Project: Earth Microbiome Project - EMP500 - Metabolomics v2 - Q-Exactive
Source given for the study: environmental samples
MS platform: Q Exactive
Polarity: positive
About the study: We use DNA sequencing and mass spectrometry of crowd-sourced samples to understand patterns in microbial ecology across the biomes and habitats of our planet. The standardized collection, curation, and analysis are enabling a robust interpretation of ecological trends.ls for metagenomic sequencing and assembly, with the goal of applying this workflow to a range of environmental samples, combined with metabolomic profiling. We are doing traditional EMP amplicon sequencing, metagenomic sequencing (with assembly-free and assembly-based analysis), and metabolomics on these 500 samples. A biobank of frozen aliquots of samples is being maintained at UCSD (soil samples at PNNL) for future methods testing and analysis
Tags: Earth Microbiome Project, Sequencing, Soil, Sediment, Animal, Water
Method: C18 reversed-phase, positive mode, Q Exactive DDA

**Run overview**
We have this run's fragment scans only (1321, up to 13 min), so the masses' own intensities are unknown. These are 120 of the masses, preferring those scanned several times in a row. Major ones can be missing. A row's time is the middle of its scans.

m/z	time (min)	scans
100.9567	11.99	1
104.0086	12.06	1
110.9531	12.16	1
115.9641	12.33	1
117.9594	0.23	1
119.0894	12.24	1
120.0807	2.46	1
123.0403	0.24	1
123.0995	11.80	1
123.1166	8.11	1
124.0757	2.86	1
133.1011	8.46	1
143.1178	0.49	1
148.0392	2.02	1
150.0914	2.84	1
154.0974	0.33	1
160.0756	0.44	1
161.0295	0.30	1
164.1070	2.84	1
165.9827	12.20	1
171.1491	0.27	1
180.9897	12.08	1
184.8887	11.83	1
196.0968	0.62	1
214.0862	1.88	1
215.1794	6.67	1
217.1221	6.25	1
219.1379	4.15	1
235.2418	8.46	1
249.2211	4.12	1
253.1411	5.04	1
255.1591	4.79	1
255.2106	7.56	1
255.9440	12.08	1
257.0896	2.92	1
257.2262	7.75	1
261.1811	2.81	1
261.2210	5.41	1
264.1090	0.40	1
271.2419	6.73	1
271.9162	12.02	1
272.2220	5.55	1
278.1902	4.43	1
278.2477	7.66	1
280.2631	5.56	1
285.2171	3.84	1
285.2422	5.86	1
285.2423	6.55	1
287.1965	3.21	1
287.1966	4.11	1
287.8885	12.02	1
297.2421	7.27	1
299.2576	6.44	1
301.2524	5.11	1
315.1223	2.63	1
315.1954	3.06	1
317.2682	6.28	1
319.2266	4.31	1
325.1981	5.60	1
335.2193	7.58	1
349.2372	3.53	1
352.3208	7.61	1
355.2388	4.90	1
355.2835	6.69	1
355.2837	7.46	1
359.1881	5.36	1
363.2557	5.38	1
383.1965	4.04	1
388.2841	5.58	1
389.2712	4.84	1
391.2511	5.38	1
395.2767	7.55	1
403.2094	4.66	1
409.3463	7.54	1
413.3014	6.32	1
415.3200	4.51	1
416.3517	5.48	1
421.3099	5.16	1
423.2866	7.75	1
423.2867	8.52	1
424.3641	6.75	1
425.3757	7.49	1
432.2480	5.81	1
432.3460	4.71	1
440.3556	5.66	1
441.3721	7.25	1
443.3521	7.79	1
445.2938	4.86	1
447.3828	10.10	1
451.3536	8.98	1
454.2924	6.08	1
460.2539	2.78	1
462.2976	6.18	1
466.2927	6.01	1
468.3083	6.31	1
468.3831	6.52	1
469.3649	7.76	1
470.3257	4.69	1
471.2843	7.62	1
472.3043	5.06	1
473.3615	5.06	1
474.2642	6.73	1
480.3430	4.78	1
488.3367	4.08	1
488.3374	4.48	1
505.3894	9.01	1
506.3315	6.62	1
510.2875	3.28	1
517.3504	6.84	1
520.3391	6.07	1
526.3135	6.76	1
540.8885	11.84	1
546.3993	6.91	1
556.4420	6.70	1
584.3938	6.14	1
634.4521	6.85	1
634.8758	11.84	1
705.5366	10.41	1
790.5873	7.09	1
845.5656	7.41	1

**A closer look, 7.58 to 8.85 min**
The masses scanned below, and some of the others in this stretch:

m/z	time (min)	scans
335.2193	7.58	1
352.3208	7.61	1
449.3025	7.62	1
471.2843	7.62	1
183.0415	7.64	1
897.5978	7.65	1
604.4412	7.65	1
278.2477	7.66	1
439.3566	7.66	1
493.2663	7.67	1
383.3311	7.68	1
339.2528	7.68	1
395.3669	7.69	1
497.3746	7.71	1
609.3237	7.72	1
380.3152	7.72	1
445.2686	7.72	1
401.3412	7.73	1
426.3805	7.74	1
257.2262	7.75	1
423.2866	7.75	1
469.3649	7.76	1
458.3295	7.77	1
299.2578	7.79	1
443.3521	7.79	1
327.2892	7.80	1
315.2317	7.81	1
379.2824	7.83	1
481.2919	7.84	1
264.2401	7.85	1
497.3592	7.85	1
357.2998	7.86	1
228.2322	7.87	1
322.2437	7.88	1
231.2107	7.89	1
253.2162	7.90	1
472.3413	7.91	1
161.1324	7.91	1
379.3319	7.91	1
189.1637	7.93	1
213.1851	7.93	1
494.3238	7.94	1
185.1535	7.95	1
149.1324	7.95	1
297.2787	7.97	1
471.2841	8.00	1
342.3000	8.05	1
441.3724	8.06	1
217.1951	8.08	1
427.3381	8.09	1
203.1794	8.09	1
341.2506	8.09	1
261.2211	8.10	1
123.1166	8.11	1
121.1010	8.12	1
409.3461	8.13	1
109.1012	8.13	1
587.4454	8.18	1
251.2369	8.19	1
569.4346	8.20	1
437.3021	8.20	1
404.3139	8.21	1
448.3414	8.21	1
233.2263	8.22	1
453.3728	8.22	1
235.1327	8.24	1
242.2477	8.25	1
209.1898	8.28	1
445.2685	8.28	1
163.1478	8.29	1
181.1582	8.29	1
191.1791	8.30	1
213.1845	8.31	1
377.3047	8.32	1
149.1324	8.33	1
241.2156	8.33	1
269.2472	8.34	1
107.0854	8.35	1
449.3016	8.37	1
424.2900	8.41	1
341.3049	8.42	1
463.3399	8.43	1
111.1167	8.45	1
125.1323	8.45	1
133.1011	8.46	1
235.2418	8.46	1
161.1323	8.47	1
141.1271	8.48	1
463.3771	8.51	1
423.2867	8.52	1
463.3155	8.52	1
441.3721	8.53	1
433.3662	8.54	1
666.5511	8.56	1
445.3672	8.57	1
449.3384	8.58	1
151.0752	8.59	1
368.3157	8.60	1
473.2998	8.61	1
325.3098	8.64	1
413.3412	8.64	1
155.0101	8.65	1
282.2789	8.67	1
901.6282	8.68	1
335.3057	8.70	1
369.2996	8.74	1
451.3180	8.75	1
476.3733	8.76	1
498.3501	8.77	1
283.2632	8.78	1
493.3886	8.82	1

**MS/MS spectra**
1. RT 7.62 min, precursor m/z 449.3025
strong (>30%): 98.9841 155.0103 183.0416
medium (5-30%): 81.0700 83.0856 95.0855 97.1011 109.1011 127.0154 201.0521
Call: Tentatively the lipid LPA O-20:2 (C23H45O6P, [M+H]+). (p = 0.66).
Annotated peaks: 81.0700 C6H9+; 83.0856 C6H11+; 95.0855 C7H11+; 97.1011 C7H13+; 98.9841 H4O4P+; 109.1011 C8H13+; 127.0154 C2H8O4P+; 155.0103 C3H8O5P+; 183.0416 C5H12O5P+; 201.0521 C5H14O6P+

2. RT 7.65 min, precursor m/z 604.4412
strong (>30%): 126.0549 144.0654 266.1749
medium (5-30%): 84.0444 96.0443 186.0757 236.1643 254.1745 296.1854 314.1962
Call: Ion formula probably C32H62NO9+. (p = 0.71).
Annotated peaks: 84.0444 C4H6NO+; 96.0443 C5H6NO+; 126.0549 C6H8NO2+; 144.0654 C6H10NO3+; 186.0757 C8H12NO4+; 236.1643 C14H22NO2+; 254.1745 C14H24NO3+; 266.1749 C15H24NO3+; 296.1854 C16H26NO4+; 314.1962 C16H28NO5+

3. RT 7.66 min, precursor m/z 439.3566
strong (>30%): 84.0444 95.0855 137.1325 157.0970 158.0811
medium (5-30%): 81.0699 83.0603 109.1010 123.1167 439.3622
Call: Ion formula C30H47O2+; adduct and structure open.

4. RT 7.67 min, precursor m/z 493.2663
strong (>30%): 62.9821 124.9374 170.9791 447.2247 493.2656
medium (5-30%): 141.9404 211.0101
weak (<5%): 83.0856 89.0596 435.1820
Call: Appears at about the same time as scan 1, and together they fit one molecule, C23H45O6P, as [M+H]+ there and [M+2Na-H]+ here. Going by this scan only: Precursor loses C2H6O to 447.2247. By mass alone: 89.0596 C4H9O2+, 83.0856 C6H11+. Formula: undetermined. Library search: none.

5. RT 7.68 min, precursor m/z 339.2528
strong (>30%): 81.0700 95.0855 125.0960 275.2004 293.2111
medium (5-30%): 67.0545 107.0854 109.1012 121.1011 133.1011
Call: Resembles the [M+H-H2O]+ spectrum of FA 18:2;O3 (m/z 311.2217); the precursor differs by +C2H4. That gives C20H35O4+. The formula is firmer than the structure.
Annotated peaks: 67.0545 C5H7+; 81.0700 C6H9+; 95.0855 C7H11+; 107.0854 C8H11+; 109.1012 C8H13+; 125.0960 C8H13O+; 133.1011 C10H13+; 275.2004 C18H27O2+; 293.2111 C18H29O3+ loss of C2H6O

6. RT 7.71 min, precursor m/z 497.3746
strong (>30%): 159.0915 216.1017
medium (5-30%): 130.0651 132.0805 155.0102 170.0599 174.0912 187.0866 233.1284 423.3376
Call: Tentatively CCCCCCCCC=CCCCCCCCC(=O)NC(Cc1c[nH]c2ccccc12)C(=O)OCC or a related isomer (C31H48N2O3, [M+H]+). (p = 0.53). Likely class: Carboxylic acids and derivatives.
Annotated peaks: 130.0651 C9H8N+; 132.0805 C9H10N+; 159.0915 C10H11N2+; 170.0599 C11H8NO+; 174.0912 C11H12NO+; 187.0866 C11H11N2O+; 216.1017 C13H14NO2+; 233.1284 C13H17N2O2+; 423.3376 C28H43N2O+ loss of C3H6O2
Candidates for C31H48N2O3 [M+H]+, with the chance of each: 42% CCCCCCCCC=CCCCCCCCC(=O)NC(Cc1c[nH]c2ccccc12)C(=O)OCC; 58% other

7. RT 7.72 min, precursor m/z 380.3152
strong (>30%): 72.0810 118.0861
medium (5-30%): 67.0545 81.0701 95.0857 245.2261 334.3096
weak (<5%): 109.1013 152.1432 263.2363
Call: Ion C23H42NO3+, likely [M+H]+ of C23H41NO3; structure open. (p = 0.97). Likely class: Carboxylic acids and derivatives.
Annotated peaks: 67.0545 C5H7+; 72.0810 C4H10N+; 81.0701 C6H9+; 95.0857 C7H11+; 109.1013 C8H13+; 118.0861 C5H12NO2+; 152.1432 C10H18N+; 245.2261 C18H29+ loss of C5H13NO3; 263.2363 C18H31O+ loss of C5H11NO2; 334.3096 C22H40NO+ loss of CH2O2

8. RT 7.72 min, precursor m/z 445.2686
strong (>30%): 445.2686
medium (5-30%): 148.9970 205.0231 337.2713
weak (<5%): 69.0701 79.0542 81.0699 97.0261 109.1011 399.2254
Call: Ion C21H43NaO6P+, likely [M+Na]+ of C21H43O6P; structure open. (p = 0.95).
Annotated peaks: 69.0701 C5H9+; 79.0542 C6H7+; 81.0699 C6H9+; 97.0261 C3H6NaO2+; 109.1011 C8H13+; 148.9970 C2H7NaO4P+; 205.0231 C5H11NaO5P+; 337.2713 C19H38NaO3+ loss of C2H5O3P; 445.2686 C21H43NaO6P+ (precursor)
Candidates for C21H43O6P [M+Na]+, with the chance of each: 11% CCCCCCCCCCCCCCCC1OCC(COP(=O)(O)OCC)O1 (in silico); 9% CCCCCCCCCCCCCCCC1OCC(COP(=O)(OC)OC)O1; 4% CCCCCCCCCCCCCCC=COCC(O)COP(=O)(O)OCC (in silico); 76% other

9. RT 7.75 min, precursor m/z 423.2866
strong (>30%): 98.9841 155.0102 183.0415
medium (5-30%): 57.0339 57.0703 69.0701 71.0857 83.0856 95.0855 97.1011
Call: Appears at about the same time as scan 8, and together they fit one molecule, C21H43O6P, as [M+Na]+ there and [M+H]+ here. Likely the lipid LPA O-18:1 (C21H43O6P, [M+H]+). (p = 0.75).
Annotated peaks: 57.0339 C3H5O+; 57.0703 C4H9+; 69.0701 C5H9+; 71.0857 C5H11+; 83.0856 C6H11+; 95.0855 C7H11+; 97.1011 C7H13+; 98.9841 H4O4P+; 155.0102 C3H8O5P+; 183.0415 C5H12O5P+

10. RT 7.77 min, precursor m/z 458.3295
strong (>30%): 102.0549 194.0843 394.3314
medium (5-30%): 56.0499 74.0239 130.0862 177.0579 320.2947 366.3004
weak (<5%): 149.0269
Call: Ion formula probably C25H48NO4S+. (p = 0.60). Likely class: Carboxylic acids and derivatives.
Annotated peaks: 56.0499 C3H6N+; 74.0239 C2H4NO2+; 102.0549 C4H8NO2+; 130.0862 C6H12NO2+; 177.0579 C7H13O3S+; 194.0843 C7H16NO3S+; 320.2947 C21H38NO+ loss of C4H10O3S; 366.3004 C22H40NO3+ loss of C3H8OS; 394.3314 C24H44NO3+ loss of CH4OS

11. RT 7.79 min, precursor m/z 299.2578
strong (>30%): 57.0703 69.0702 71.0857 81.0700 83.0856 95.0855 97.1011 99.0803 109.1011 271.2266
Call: Level 3: related to FA 18:1, with +O (+15.9949 Da). Likely C18H34O3, observed as [M+H]+. Likely change: an extra oxygen (hydroxylated or oxidized form). The scaffold is a hypothesis.
Annotated peaks: 57.0703 C4H9+; 69.0702 C5H9+; 71.0857 C5H11+; 81.0700 C6H9+; 83.0856 C6H11+; 95.0855 C7H11+; 97.1011 C7H13+; 99.0803 C6H11O+; 109.1011 C8H13+ loss of C10H22O3

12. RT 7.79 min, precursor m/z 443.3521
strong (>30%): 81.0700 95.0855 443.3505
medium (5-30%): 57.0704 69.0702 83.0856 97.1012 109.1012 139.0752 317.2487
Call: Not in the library, but it fragments like FA 22:1 offset by +104.0262 = +C7H4O. So [M+H]+ of C29H46O3. The link is tentative.
Annotated peaks: 57.0704 C4H9+; 69.0702 C5H9+; 81.0700 C6H9+; 83.0856 C6H11+; 95.0855 C7H11+; 97.1012 C7H13+; 109.1012 C8H13+; 443.3505 C29H47O3+ (precursor)

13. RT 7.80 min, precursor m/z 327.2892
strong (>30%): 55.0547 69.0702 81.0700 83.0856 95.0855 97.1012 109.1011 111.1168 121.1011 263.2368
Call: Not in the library, but it fragments like FA 18:2 ethyl ester offset by +18.0106 = +H2O. Ion formula C20H39O3+. Likely change: water added: a hydrated form, or a less dehydrated ion of the same compound. The formula is firmer than the structure.
Annotated peaks: 81.0700 C6H9+; 83.0856 C6H11+; 95.0855 C7H11+; 97.1012 C7H13+; 109.1011 C8H13+; 111.1168 C8H15+; 263.2368 C18H31O+

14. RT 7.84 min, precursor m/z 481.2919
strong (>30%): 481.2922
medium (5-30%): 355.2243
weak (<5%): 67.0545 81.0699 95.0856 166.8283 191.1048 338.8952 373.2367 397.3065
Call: Ion C28H42NaO5+, likely [M+Na]+ of C28H42O5; structure open. (p = 0.90).
Annotated peaks: 81.0699 C6H9+; 355.2243 C21H32NaO3+ loss of C7H10O2; 481.2922 C28H42NaO5+ (precursor)

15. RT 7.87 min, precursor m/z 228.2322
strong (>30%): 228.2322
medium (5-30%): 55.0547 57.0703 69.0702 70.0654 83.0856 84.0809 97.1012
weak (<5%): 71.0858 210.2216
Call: Ion C14H30NO+, likely [M+H]+ of C14H29NO; structure open. (p = 0.87).
Annotated peaks: 55.0547 C4H7+ loss of C10H23NO; 57.0703 C4H9+ loss of C10H21NO; 69.0702 C5H9+ loss of C9H21NO; 70.0654 C4H8N+ loss of C10H22O; 71.0858 C5H11+ loss of C9H19NO; 83.0856 C6H11+ loss of C8H19NO; 84.0809 C5H10N+ loss of C9H20O; 97.1012 C7H13+ loss of C7H17NO; 210.2216 C14H28N+ loss of H2O; 228.2322 C14H30NO+ (precursor)

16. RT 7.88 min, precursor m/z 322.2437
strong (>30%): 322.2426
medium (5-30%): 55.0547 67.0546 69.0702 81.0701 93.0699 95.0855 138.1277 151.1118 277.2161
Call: By mass alone: 95.0855 C7H11+, 93.0699 C7H9+, 81.0701 C6H9+, 69.0702 C5H9+, 67.0546 C5H7+. Formula: undetermined. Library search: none.

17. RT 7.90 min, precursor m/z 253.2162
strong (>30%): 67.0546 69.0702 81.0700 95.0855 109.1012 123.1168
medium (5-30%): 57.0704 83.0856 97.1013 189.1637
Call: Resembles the [M+H-2H2O]+ spectrum of 8-hydroxy-8-(3-octyloxiran-2-yl)octanoic acid (CCCCCCCCC1OC1C(O)CCCCCCC(=O)O, m/z 279.2319); the precursor differs by -C2H2. That gives C16H29O2+. The scaffold is a hypothesis.
Annotated peaks: 57.0704 C4H9+ loss of C12H20O2; 67.0546 C5H7+ loss of C11H22O2; 69.0702 C5H9+ loss of C11H20O2; 81.0700 C6H9+ loss of C10H20O2; 83.0856 C6H11+ loss of C10H18O2; 95.0855 C7H11+ loss of C9H18O2; 97.1013 C7H13+ loss of C9H16O2; 109.1012 C8H13+ loss of C8H16O2; 123.1168 C9H15+ loss of C7H14O2

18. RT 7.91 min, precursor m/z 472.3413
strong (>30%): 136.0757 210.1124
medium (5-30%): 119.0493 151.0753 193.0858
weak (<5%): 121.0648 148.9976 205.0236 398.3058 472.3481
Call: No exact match. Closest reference: FA 18:2 amide of tyrosine ([M+H]+ 444.3108), shifted by +28.0313 (+C2H4). Ion C29H46NO4+, neutral C29H45NO4. Likely change: C2H4 more (chain two carbons longer, or two methyls). The link is tentative.
Annotated peaks: 119.0493 C8H7O+; 121.0648 C8H9O+; 136.0757 C8H10NO+; 151.0753 C9H11O2+; 193.0858 C11H13O3+; 210.1124 C11H16NO3+

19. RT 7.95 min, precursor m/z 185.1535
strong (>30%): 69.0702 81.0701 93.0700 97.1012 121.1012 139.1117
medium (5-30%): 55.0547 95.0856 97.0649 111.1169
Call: Ion formula C11H21O2+; adduct and structure open. (p = 1.00). Likely class: Fatty Acyls.
Annotated peaks: 55.0547 C4H7+ loss of C7H14O2; 69.0702 C5H9+ loss of C6H12O2; 81.0701 C6H9+ loss of C5H12O2; 93.0700 C7H9+; 95.0856 C7H11+ loss of C4H10O2; 97.0649 C6H9O+ loss of C5H12O; 97.1012 C7H13+ loss of C4H8O2; 111.1169 C8H15+ loss of C3H6O2; 139.1117 C9H15O+ loss of C2H6O

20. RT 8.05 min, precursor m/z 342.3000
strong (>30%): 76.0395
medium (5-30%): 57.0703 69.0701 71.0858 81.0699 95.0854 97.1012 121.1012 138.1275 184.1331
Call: Level 3: C20H39NO3 | [M+H]+ | N-Stearoylglycine or isomer | CCCCCCCCCCCCCCCCCC(=O)NCC(=O)O The spectrum does not place double bonds or branches. Class: Organic acids and derivatives / Carboxylic acids and derivatives.
Annotated peaks: 57.0703 C4H9+; 69.0701 C5H9+; 71.0858 C5H11+; 76.0395 C2H6NO2+; 81.0699 C6H9+; 95.0854 C7H11+; 97.1012 C7H13+

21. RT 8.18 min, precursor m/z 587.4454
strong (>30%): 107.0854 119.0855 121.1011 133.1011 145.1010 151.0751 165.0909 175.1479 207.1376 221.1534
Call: Ion formula C40H59O3+; adduct and structure open. Another ion of the same compound would help confirm this. (p = 0.94).
Annotated peaks: 107.0854 C8H11+; 119.0855 C9H11+; 133.1011 C10H13+; 145.1010 C11H13+; 151.0751 C9H11O2+; 165.0909 C10H13O2+; 175.1479 C13H19+; 207.1376 C13H19O2+; 221.1534 C14H21O2+

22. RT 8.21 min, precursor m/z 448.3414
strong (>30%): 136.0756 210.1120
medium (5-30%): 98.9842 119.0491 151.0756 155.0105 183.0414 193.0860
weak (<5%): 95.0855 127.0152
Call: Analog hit: Tyr-C16:0 | CCCCCCCCCCCCCCCC(=O)NC(Cc1ccc(O)cc1)C(=O)O | [M+H]+ | delta +28.0313 | +C2H4. Likely C27H45NO4, observed as [M+H]+. The formula is firmer than the structure.
Annotated peaks: 95.0855 C7H11+; 119.0491 C8H7O+; 136.0756 C8H10NO+; 151.0756 C9H11O2+; 193.0860 C11H13O3+; 210.1120 C11H16NO3+

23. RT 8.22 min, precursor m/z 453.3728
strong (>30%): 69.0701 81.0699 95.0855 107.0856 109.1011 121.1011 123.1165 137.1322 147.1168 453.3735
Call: Ion formula C31H49O2+; adduct and structure open. (p = 1.00).
Annotated peaks: 69.0701 C5H9+; 81.0699 C6H9+; 95.0855 C7H11+; 107.0856 C8H11+; 109.1011 C8H13+; 123.1165 C9H15+; 137.1322 C10H17+; 147.1168 C11H15+; 453.3735 C31H49O2+ (precursor)

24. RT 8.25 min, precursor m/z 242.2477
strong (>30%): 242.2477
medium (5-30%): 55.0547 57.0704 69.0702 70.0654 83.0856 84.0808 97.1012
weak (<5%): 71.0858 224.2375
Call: Ion C15H32NO+, likely [M+H]+ of C15H31NO; structure open. (p = 0.93).
Annotated peaks: 55.0547 C4H7+ loss of C11H25NO; 57.0704 C4H9+ loss of C11H23NO; 69.0702 C5H9+ loss of C10H23NO; 70.0654 C4H8N+ loss of C11H24O; 71.0858 C5H11+ loss of C10H21NO; 83.0856 C6H11+ loss of C9H21NO; 84.0808 C5H10N+ loss of C10H22O; 97.1012 C7H13+ loss of C8H19NO; 224.2375 C15H30N+ loss of H2O; 242.2477 C15H32NO+ (precursor)

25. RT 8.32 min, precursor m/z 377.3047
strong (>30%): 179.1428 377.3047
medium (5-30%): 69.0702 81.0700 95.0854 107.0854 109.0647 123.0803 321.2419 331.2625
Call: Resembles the [M+H-H2O]+ spectrum of FA 18:3;O2 (m/z 293.2111); the precursor differs by +C6H12. That gives C24H41O3+. Treat the relationship as a lead only.
Annotated peaks: 69.0702 C5H9+; 81.0700 C6H9+; 95.0854 C7H11+; 107.0854 C8H11+; 109.0647 C7H9O+; 123.0803 C8H11O+; 179.1428 C12H19O+ loss of C12H22O2; 377.3047 C24H41O3+ (precursor)

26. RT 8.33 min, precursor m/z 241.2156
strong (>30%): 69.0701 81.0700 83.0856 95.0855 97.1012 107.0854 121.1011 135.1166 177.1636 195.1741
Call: Ion C15H29O2+, likely [M+H]+ of C15H28O2; structure open. (p = 0.91). Likely class: Fatty Acyls.
Annotated peaks: 69.0701 C5H9+ loss of C10H20O2; 81.0700 C6H9+ loss of C9H20O2; 83.0856 C6H11+ loss of C9H18O2; 95.0855 C7H11+ loss of C8H18O2; 97.1012 C7H13+ loss of C8H16O2; 107.0854 C8H11+; 177.1636 C13H21+; 195.1741 C13H23O+ loss of C2H6O

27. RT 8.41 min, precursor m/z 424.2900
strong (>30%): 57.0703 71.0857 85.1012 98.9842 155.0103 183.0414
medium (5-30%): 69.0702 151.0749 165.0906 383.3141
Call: By mass alone: 85.1012 C6H13+, 71.0857 C5H11+, 69.0702 C5H9+, 57.0703 C4H9+. Formula: undetermined. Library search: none.

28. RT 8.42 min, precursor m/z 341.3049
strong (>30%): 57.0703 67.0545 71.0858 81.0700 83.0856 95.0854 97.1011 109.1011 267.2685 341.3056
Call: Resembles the [M+H-H2O]+ spectrum of MG 14:0 (m/z 285.2424); the precursor differs by +C4H8. That gives C21H41O3+. Suggests C4H8 more (longer chain). The scaffold is a hypothesis.
Annotated peaks: 57.0703 C4H9+; 67.0545 C5H7+; 71.0858 C5H11+; 81.0700 C6H9+; 83.0856 C6H11+; 95.0854 C7H11+; 97.1011 C7H13+; 109.1011 C8H13+; 267.2685 C18H35O+ loss of C3H6O2; 341.3056 C21H41O3+ (precursor)

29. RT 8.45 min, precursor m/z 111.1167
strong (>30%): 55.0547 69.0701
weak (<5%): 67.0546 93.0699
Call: Ion formula C8H15+; adduct and structure open. (p = 1.00).
Annotated peaks: 55.0547 C4H7+ loss of C4H8; 69.0701 C5H9+ loss of C3H6

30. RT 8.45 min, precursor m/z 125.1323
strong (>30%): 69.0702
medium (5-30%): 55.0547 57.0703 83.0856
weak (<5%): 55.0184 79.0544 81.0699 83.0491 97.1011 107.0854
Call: Ion formula C9H17+; adduct and structure open. (p = 1.00).
Annotated peaks: 55.0547 C4H7+ loss of C5H10; 57.0703 C4H9+ loss of C5H8; 69.0702 C5H9+ loss of C4H8; 83.0856 C6H11+ loss of C3H6

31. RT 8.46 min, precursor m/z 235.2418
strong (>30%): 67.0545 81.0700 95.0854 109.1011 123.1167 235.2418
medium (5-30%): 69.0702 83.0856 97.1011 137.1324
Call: Ion formula C17H31+; adduct and structure open. (p = 1.00).
Annotated peaks: 67.0545 C5H7+ loss of C12H24; 69.0702 C5H9+ loss of C12H22; 81.0700 C6H9+ loss of C11H22; 83.0856 C6H11+ loss of C11H20; 95.0854 C7H11+ loss of C10H20; 97.1011 C7H13+ loss of C10H18; 109.1011 C8H13+ loss of C9H18; 123.1167 C9H15+ loss of C8H16; 137.1324 C10H17+ loss of C7H14; 235.2418 C17H31+ (precursor)
Candidates, with the chance of each: 7% heptadeca-8,10-dien-7-ol, CCCCCCC=CC=CC(O)CCCCCC as [M+H-H2O]+; 7% heptadeca-9,11-dien-8-ol, CCCCCC=CC=CC(O)CCCCCCC as [M+H-H2O]+; 7% heptadeca-7,9-dien-6-ol, CCCCCCCC=CC=CC(O)CCCCC as [M+H-H2O]+; 7% 3Z,6Z,9Z-Heptadecatriene, CCC=CCC=CCC=CCCCCCCC as [M+H]+; 72% other

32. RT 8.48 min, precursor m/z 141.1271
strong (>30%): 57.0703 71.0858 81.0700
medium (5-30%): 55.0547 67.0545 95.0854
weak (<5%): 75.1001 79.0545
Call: Ion formula C9H17O+; adduct and structure open. (p = 1.00).
Annotated peaks: 55.0547 C4H7+ loss of C5H10O; 57.0703 C4H9+ loss of C5H8O; 67.0545 C5H7+ loss of C4H10O; 71.0858 C5H11+ loss of C4H6O; 81.0700 C6H9+ loss of C3H8O; 95.0854 C7H11+ loss of C2H6O

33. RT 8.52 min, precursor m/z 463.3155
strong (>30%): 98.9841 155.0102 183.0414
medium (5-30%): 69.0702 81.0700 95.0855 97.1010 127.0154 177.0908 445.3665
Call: By mass alone: 97.1010 C7H13+, 95.0855 C7H11+, 81.0700 C6H9+, 69.0702 C5H9+. Formula: undetermined. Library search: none.

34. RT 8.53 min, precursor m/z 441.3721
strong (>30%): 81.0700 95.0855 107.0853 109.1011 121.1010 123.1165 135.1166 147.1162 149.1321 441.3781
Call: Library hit: Protopanaxatriol; C30H52O4; [M+H-2H2O]+; CC(C)=CCCC(C)(O)C1CCC2(C)C1C(O)CC1C3(C)CCC(O)C(C)(C)C3C(O)CC12C. Compound class: Lipids and lipid-like molecules > Prenol lipids.
Annotated peaks: 81.0700 C6H9+; 95.0855 C7H11+; 107.0853 C8H11+; 109.1011 C8H13+; 123.1165 C9H15+; 135.1166 C10H15+; 147.1162 C11H15+; 149.1321 C11H17+

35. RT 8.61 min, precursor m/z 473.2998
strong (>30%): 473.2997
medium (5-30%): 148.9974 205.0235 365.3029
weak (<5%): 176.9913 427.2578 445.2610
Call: Ion C23H47NaO6P+, likely [M+Na]+ of C23H47O6P; structure open. (p = 0.96).
Annotated peaks: 148.9974 C2H7NaO4P+; 176.9913 C3H7NaO5P+; 205.0235 C5H11NaO5P+; 365.3029 C21H42NaO3+ loss of C2H5O3P; 427.2578 C21H41NaO5P+ loss of C2H6O; 473.2997 C23H47NaO6P+ (precursor)

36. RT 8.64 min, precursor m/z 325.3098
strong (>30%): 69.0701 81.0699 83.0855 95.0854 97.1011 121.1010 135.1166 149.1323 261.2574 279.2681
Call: Likely the lipid FA 21:1 (C21H40O2, [M+H]+). (p = 0.79).
Annotated peaks: 69.0701 C5H9+; 81.0699 C6H9+; 83.0855 C6H11+; 95.0854 C7H11+; 97.1011 C7H13+; 135.1166 C10H15+; 149.1323 C11H17+; 261.2574 C19H33+; 279.2681 C19H35O+ loss of C2H6O

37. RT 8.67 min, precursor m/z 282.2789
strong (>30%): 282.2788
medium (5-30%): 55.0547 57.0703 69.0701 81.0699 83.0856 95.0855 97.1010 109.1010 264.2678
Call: Ion formula C18H36NO+; adduct and structure open. Possibly formed in the source. (p = 1.00).
Annotated peaks: 55.0547 C4H7+; 57.0703 C4H9+; 69.0701 C5H9+; 81.0699 C6H9+; 83.0856 C6H11+ loss of C12H25NO; 95.0855 C7H11+ loss of C11H25NO; 97.1010 C7H13+ loss of C11H23NO; 109.1010 C8H13+ loss of C10H23NO; 264.2678 C18H34N+ loss of H2O; 282.2788 C18H36NO+ (precursor)

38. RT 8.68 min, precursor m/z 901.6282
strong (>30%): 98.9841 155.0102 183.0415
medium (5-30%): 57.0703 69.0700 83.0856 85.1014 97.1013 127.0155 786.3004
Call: Tentatively the lipid LPA O-20:1 (C23H47O6P, [2M+H]+). Another ion of the same compound would help confirm this. (p = 0.67).
Annotated peaks: 57.0703 C4H9+; 69.0700 C5H9+; 83.0856 C6H11+; 85.1014 C6H13+; 97.1013 C7H13+; 98.9841 H4O4P+; 127.0155 C2H8O4P+; 155.0102 C3H8O5P+; 183.0415 C5H12O5P+

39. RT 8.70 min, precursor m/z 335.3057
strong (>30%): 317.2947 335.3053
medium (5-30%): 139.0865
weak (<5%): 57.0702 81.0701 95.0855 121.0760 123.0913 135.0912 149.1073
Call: Ion formula probably C21H39N2O+. (p = 0.75).
Annotated peaks: 81.0701 C6H9+; 95.0855 C7H11+; 123.0913 C7H11N2+; 135.0912 C8H11N2+; 139.0865 C7H11N2O+ loss of C14H28; 317.2947 C21H37N2+ loss of H2O; 335.3053 C21H39N2O+ (precursor)

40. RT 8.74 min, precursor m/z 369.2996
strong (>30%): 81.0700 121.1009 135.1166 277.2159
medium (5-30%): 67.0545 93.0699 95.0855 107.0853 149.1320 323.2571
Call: Ion C22H41O4+, likely [M+H]+ of C22H40O4; structure open. (p = 0.71).
Annotated peaks: 67.0545 C5H7+; 81.0700 C6H9+; 93.0699 C7H9+; 95.0855 C7H11+; 107.0853 C8H11+; 135.1166 C10H15+; 149.1320 C11H17+; 323.2571 C20H35O3+ loss of C2H6O
Candidates for C22H40O4 [M+H]+, with the chance of each: 18% diethyl (Z)-octadec-9-enedioate, CCOC(=O)CCCCCCCC=CCCCCCCCC(=O)OCC; 82% other

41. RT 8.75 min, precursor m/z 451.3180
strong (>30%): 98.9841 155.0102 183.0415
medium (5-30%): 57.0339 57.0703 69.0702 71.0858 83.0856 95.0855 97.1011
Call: Elutes with scan 38, and together they fit one molecule, C23H47O6P, as [2M+H]+ there and [M+H]+ here. Likely the lipid LPA O-20:1 (C23H47O6P, [M+H]+). (p = 0.74).
Annotated peaks: 57.0339 C3H5O+; 57.0703 C4H9+; 69.0702 C5H9+; 71.0858 C5H11+; 83.0856 C6H11+; 95.0855 C7H11+; 97.1011 C7H13+; 98.9841 H4O4P+; 155.0102 C3H8O5P+; 183.0415 C5H12O5P+

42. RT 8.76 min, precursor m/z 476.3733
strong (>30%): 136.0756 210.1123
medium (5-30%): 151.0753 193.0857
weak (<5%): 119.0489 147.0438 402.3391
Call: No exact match. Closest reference: a known compound, CCCCCCCCCCCCCCCCCC(=O)NC(Cc1ccc(O)cc1)C(=O)O ([M+H]+ 448.3421), shifted by +28.0313 (+C2H4). Ion C29H50NO4+, neutral C29H49NO4. Most simply C2H4 more (chain two carbons longer, or two methyls), position undetermined.
Annotated peaks: 119.0489 C8H7O+; 136.0756 C8H10NO+; 147.0438 C9H7O2+; 151.0753 C9H11O2+; 193.0857 C11H13O3+; 210.1123 C11H16NO3+

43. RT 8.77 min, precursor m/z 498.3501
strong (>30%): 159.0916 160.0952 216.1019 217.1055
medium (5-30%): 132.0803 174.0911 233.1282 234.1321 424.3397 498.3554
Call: By mass alone: 159.0916 C10H11N2+, 132.0803 C9H10N+. Possible markers: 159.0916 (tryptophan immonium). Formula: undetermined. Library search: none.

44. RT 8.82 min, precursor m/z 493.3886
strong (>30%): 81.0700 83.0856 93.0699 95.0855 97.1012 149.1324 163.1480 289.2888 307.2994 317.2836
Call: Ion formula probably C30H53O5+. (p = 0.85).
Annotated peaks: 81.0700 C6H9+; 83.0856 C6H11+; 93.0699 C7H9+; 95.0855 C7H11+; 97.1012 C7H13+; 149.1324 C11H17+; 163.1480 C12H19+; 289.2888 C21H37+; 307.2994 C21H39O+ loss of C9H14O4; 317.2836 C22H37O+ loss of C8H16O4

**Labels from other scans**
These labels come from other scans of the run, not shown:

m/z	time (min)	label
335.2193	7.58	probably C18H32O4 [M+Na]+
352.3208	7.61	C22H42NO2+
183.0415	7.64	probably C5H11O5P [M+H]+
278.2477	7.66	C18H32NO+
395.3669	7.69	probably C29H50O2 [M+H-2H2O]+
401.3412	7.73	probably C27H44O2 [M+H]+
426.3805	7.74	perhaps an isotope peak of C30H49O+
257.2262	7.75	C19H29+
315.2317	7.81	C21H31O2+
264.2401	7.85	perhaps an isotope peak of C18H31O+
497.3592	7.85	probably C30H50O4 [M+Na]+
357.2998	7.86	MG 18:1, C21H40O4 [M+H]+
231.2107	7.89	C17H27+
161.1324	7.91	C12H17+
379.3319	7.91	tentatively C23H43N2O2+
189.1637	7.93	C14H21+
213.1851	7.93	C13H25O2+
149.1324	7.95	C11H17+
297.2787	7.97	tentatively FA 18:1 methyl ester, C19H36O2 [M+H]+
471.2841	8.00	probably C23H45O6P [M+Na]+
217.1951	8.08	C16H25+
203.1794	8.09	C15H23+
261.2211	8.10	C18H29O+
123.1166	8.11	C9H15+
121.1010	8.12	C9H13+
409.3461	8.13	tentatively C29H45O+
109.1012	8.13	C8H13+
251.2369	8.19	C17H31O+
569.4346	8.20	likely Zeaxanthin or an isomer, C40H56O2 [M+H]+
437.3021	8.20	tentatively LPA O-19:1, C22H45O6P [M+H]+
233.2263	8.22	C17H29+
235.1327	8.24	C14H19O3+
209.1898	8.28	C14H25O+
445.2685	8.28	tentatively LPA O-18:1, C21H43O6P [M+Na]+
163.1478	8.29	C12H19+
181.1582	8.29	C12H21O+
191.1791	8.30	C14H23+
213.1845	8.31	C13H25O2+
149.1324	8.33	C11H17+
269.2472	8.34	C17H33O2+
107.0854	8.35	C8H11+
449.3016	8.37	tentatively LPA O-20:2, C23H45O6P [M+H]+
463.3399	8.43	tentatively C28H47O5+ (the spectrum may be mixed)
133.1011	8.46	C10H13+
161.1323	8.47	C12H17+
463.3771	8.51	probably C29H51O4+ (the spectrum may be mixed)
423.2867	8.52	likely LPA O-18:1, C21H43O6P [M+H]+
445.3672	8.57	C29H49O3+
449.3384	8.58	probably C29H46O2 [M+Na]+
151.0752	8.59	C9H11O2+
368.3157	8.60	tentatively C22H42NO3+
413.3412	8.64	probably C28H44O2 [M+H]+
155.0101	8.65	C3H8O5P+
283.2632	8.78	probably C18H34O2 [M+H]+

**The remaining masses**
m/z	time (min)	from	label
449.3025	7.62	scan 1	tentatively LPA O-20:2, C23H45O6P [M+H]+
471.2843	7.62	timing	probably [M+Na]+ of the molecule that gives 449.3025 (tentatively LPA O-20:2)
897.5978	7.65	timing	probably [2M+H]+ of the molecule that gives 449.3025 (tentatively LPA O-20:2)
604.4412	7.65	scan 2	tentatively C32H62NO9+
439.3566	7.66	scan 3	probably C30H47O2+
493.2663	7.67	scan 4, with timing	probably [M+2Na-H]+ of the molecule that gives 449.3025 (tentatively LPA O-20:2)
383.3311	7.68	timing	probably [M+H-H2O]+ of the molecule that gives 401.3412 (C27H44O2)
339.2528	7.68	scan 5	C20H35O4+
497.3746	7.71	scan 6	tentatively CCCCCCCCC=CCCCCCCCC(=O)NC(Cc1c[nH]c2ccccc12)C(=O)OCC or an isomer, C31H48N2O3 [M+H]+
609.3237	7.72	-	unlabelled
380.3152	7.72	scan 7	probably C23H41NO3 [M+H]+
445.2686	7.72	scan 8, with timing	probably [M+Na]+ of the molecule that gives 423.2866 (likely LPA O-18:1)
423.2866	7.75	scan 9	likely LPA O-18:1, C21H43O6P [M+H]+
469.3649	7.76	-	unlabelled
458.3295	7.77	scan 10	tentatively C25H48NO4S+
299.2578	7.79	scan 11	probably C18H34O3 [M+H]+
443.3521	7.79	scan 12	probably C29H46O3 [M+H]+
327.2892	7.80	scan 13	C20H39O3+
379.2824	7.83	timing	probably [M+Na]+ of the molecule that gives 357.2998 (MG 18:1)
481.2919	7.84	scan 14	probably C28H42O5 [M+Na]+
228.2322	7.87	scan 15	probably C14H29NO [M+H]+
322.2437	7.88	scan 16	unlabelled
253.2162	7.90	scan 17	C16H29O2+
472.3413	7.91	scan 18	probably C29H45NO4 [M+H]+
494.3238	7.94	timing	probably [M+Na]+ of the molecule that gives 472.3413 (C29H45NO4)
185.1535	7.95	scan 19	C11H21O2+
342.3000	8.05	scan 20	tentatively N-Stearoylglycine or an isomer, C20H39NO3 [M+H]+
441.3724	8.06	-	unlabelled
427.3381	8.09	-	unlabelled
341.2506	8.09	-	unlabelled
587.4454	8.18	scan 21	probably C40H59O3+
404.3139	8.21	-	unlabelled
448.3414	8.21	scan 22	probably C27H45NO4 [M+H]+
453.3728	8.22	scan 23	C31H49O2+
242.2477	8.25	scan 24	probably C15H31NO [M+H]+
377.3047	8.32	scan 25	C24H41O3+
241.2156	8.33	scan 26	probably C15H28O2 [M+H]+
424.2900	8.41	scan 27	unlabelled
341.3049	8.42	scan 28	C21H41O3+
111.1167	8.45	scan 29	C8H15+
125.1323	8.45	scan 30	C9H17+
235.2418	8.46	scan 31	C17H31+
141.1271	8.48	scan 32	C9H17O+
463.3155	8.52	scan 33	unlabelled
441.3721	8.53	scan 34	putatively Protopanaxatriol, C30H52O4 [M+H-2H2O]+
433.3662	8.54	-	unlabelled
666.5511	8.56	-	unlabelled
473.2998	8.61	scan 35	probably C23H47O6P [M+Na]+
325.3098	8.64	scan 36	likely FA 21:1, C21H40O2 [M+H]+
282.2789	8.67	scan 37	C18H36NO+
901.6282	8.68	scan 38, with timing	probably [2M+H]+ of the molecule that gives 451.3180 (likely LPA O-20:1)
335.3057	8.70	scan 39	tentatively C21H39N2O+
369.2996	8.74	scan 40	probably C22H40O4 [M+H]+
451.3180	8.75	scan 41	likely LPA O-20:1, C23H47O6P [M+H]+
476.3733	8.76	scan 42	probably C29H49NO4 [M+H]+
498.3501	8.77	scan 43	unlabelled
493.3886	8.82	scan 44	tentatively C30H53O5+

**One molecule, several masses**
- At 7.62 min, 4 masses probably come from one molecule, tentatively LPA O-20:2 (C23H45O6P): 449.3025 [M+H]+, 471.2843 [M+Na]+, 493.2663 [M+2Na-H]+ and 897.5978 [2M+H]+.
- At 7.73 min, 2 masses probably come from one molecule, C27H44O2: 401.3412 [M+H]+ and 383.3311 [M+H-H2O]+.
- At 7.75 min, 2 masses probably come from one molecule, likely LPA O-18:1 (C21H43O6P): 423.2866 [M+H]+ and 445.2686 [M+Na]+.
- At 7.86 min, 2 masses probably come from one molecule, MG 18:1 (C21H40O4): 357.2998 [M+H]+ and 379.2824 [M+Na]+.
- At 7.91 min, 2 masses probably come from one molecule, C29H45NO4: 472.3413 [M+H]+ and 494.3238 [M+Na]+.
- At 8.75 min, 2 masses probably come from one molecule, likely LPA O-20:1 (C23H47O6P): 451.3180 [M+H]+ and 901.6282 [2M+H]+.